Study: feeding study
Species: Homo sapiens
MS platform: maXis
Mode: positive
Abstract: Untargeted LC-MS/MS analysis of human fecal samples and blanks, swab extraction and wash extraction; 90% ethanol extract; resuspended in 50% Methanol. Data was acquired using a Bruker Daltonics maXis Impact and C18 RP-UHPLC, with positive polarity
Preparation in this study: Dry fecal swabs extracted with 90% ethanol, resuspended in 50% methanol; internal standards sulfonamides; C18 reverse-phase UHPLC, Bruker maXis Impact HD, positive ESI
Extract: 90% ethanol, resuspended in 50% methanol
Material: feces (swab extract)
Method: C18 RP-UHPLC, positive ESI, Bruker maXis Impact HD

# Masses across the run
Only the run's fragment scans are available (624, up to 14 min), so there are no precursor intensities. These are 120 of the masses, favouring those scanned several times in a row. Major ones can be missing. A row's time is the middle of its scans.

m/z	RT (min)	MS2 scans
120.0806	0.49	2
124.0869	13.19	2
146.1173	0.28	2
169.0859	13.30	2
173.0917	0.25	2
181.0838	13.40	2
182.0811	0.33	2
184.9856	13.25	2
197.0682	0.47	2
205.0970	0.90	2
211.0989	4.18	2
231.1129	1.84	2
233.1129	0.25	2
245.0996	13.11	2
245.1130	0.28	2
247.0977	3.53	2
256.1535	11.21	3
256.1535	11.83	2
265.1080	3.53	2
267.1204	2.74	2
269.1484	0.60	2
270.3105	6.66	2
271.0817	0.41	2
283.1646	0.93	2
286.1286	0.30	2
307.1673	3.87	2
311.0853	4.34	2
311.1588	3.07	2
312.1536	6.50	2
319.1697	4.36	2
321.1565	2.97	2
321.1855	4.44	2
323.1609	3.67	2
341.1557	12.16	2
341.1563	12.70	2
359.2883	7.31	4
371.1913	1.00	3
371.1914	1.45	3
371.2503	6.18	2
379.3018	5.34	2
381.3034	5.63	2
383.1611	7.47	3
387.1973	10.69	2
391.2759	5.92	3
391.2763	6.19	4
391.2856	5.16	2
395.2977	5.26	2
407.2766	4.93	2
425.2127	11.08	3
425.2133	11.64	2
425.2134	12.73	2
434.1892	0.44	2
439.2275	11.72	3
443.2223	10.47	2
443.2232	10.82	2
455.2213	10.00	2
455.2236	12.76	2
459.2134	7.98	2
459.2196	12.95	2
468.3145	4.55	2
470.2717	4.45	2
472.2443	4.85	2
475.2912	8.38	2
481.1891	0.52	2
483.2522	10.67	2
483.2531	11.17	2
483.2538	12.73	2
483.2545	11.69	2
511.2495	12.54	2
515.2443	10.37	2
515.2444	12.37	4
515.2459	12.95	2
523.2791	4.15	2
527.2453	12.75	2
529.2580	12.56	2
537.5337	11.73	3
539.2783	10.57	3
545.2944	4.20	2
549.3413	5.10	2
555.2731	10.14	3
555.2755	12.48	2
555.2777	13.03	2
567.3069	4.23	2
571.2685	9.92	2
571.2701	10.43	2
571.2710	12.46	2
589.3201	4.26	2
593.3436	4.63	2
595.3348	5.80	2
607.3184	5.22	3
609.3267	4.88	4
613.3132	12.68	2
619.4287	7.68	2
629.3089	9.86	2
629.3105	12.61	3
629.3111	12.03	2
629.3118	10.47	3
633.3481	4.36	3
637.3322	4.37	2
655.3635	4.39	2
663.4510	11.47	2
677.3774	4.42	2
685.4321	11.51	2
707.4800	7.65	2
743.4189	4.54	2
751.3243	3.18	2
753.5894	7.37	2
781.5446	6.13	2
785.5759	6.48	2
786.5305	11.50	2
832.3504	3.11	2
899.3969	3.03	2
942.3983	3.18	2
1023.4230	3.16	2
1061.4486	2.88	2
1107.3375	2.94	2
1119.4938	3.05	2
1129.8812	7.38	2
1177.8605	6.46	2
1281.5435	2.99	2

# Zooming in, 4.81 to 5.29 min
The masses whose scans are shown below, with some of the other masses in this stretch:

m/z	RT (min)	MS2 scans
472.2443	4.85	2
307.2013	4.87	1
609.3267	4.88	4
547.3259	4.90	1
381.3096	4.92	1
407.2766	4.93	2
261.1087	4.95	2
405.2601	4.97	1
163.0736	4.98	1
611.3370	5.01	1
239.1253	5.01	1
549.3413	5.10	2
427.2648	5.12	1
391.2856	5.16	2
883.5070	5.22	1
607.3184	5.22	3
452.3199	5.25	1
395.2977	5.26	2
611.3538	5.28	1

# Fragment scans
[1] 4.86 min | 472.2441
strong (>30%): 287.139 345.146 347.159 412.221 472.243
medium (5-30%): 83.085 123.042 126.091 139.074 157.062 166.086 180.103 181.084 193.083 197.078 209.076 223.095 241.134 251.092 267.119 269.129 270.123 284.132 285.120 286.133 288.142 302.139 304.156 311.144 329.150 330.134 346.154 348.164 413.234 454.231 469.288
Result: Precursor loses C2H4O2 to 412.221. Ion C25H34N3O6+, likely [M+H]+ of C25H33N3O6; structure open. Class: Tetrapyrroles and derivatives. This scan alone may not settle the call.

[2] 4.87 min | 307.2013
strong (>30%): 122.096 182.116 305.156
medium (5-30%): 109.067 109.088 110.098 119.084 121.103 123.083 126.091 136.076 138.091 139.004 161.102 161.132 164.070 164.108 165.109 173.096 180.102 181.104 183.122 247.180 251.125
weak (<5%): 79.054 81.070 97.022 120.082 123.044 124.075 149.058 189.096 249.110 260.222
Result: Precursor loses C2H4O2 to 247.180. Low-mass fragments fit 121.103 C9H13+.

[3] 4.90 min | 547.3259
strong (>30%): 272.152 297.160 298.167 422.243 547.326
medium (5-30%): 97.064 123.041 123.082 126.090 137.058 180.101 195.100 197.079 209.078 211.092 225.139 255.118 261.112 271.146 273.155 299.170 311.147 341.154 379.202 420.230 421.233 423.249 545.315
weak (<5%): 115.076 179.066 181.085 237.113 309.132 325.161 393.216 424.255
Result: Tentative composition C32H43N4O4+. Class: Tetrapyrroles and derivatives. This scan alone may not settle the call.

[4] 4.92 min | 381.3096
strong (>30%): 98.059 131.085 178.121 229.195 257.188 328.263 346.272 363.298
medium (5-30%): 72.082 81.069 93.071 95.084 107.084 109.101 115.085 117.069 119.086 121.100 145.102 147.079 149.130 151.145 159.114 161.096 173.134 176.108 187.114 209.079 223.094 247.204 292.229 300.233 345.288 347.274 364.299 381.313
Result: Precursor loses H2O to 363.298, H2O + NH3 to 346.272, 2 H2O to 345.288. Tentative composition C22H41N2O3+.

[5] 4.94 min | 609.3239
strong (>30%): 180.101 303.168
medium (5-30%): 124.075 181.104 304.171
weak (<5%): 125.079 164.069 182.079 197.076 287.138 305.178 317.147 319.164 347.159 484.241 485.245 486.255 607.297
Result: Ion C33H45N4O7+, likely [M+H]+ of C33H44N4O7; structure open. Class: Tetrapyrroles and derivatives.

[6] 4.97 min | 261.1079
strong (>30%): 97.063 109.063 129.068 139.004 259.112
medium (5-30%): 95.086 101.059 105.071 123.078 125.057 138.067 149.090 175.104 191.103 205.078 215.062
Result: Tentative composition C13H18NaO4+. This scan alone may not settle the call.

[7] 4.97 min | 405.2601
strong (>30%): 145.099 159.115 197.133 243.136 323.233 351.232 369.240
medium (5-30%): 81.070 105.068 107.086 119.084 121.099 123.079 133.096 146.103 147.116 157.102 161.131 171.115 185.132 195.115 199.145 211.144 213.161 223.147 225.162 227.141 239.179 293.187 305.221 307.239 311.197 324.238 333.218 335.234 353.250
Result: Precursor loses 2 H2O to 369.240. Ion C24H37O5+, likely [M+H]+ of C24H36O5; structure open. Class: Steroids and steroid derivatives. This scan alone may not settle the call.
Candidates for C24H36O5 [M+H]+, with the chance of each:
7beta-hydroxy-3,12-dioxo-5beta-cholan-24-oate, CC(CCC(=O)O)C1CCC2C3C(O)CC4CC(=O)CCC4(C)C3CC(=O)C12C 0.23
CC(CCC(=O)O)C1CCC2C3CC(=O)C4CC(=O)CCC4(C)C3CC(O)C12C 0.03
not listed 0.74

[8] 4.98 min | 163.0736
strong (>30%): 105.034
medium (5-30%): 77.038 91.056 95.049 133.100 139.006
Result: Tentative composition C10H11O2+. This scan alone may not settle the call.
Candidates for C10H10O2 [M+H]+, with the chance of each:
Allyl benzoate, C=CCOC(=O)c1ccccc1 0.23
Benzoylacetone, CC(=O)CC(=O)c1ccccc1 0.05
cyclopropyl benzoate, O=C(OC1CC1)c1ccccc1 0.03
not listed 0.69

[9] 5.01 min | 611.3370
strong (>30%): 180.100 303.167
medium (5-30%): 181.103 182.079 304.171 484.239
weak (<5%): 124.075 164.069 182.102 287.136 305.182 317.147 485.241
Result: Ion C33H47N4O7+, likely [M+H]+ of C33H46N4O7; structure open. Class: Tetrapyrroles and derivatives.

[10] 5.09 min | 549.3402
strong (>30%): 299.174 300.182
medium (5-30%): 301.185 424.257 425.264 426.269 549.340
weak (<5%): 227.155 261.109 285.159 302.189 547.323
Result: Ion C32H45N4O4+, likely [M+H]+ of C32H44N4O4; structure open. Class: Tetrapyrroles and derivatives. This scan alone may not settle the call.

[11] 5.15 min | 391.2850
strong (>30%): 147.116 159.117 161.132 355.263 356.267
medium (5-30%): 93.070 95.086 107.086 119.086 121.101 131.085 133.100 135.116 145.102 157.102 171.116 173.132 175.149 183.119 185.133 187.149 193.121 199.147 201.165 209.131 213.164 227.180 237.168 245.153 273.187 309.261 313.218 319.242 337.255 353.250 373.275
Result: Ion C24H39O4+, likely [M+H-H2O]+ of C24H40O5; structure open. Class: Steroids and steroid derivatives.
Candidates, with the chance of each:
3alpha,12alpha-Dihydroxy-5beta-chol-8-en-24-oic Acid, CC(CCC(=O)O)C1CCC2C3=C(CC(O)C21C)C1(C)CCC(O)CC1CC3 as [M+H]+ 0.16
cholic acid, CC(CCC(=O)O)C1CCC2C3C(O)CC4CC(O)CCC4(C)C3CC(O)C12C as [M+H-H2O]+ 0.10
avicholic acid, CC(CCC(=O)O)C1C(O)CC2C3C(O)CC4CC(O)CCC4(C)C3CCC21C as [M+H-H2O]+ 0.03
not listed 0.71

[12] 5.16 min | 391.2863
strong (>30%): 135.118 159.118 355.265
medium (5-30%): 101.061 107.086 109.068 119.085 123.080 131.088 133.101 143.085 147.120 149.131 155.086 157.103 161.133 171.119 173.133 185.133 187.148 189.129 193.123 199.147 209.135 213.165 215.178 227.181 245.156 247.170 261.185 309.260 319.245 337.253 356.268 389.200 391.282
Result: The ion is C24H39O4+. Class: Steroids and steroid derivatives.

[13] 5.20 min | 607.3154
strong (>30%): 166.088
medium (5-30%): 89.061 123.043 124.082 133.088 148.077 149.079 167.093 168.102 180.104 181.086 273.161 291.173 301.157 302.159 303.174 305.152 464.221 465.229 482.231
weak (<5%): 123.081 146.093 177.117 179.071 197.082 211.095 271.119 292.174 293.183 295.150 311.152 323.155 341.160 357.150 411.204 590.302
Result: Ion C33H43N4O7+, likely [M+H]+ of C33H42N4O7; structure open. Much of the strong signal is not assigned to this ion.

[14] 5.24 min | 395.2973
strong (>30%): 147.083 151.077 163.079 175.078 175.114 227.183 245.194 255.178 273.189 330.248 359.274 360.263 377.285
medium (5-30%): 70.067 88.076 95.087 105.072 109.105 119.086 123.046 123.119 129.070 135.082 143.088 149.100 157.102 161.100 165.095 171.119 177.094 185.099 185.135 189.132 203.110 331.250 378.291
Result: Precursor loses H2O to 377.285, 2 H2O to 359.274. Low-mass fragments fit 119.086 C9H11+, 95.087 C7H11+, 88.076 C4H10NO+, 70.067 C4H8N+. Possible markers: 70.067 (proline immonium).

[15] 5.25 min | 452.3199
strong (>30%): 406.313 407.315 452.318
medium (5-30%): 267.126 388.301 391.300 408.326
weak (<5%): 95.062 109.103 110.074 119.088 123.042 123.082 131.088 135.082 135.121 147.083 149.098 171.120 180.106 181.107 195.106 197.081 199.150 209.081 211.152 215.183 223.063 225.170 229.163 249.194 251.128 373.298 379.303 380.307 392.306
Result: Precursor loses CO2 to 408.326, CH2O2 to 406.313. Formula candidates: C29H42NO3+ 0.21.

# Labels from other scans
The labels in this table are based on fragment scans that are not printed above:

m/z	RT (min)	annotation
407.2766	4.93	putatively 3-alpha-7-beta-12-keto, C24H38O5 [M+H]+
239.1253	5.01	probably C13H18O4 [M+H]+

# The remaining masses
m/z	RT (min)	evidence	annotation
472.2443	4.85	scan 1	probably C25H33N3O6 [M+H]+
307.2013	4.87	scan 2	not assigned
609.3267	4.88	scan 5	probably C33H44N4O7 [M+H]+
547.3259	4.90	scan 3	tentatively C32H43N4O4+
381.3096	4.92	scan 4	tentatively C22H41N2O3+
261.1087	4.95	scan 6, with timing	probably [M+Na]+ of the molecule that gives 239.1253 (C13H18O4)
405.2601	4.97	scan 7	probably C24H36O5 [M+H]+
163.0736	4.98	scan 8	tentatively C10H11O2+
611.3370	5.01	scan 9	probably C33H46N4O7 [M+H]+
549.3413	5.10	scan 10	probably C32H44N4O4 [M+H]+
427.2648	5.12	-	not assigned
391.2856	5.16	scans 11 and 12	probably C24H40O5 [M+H-H2O]+
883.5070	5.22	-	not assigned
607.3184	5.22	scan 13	probably C33H42N4O7 [M+H]+ (the spectrum may be mixed)
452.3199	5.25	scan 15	not assigned
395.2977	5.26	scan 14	not assigned
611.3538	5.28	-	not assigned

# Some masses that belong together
- At 5.01 min, 2 masses probably come from one molecule, C13H18O4: 239.1253 [M+H]+ and 261.1087 [M+Na]+.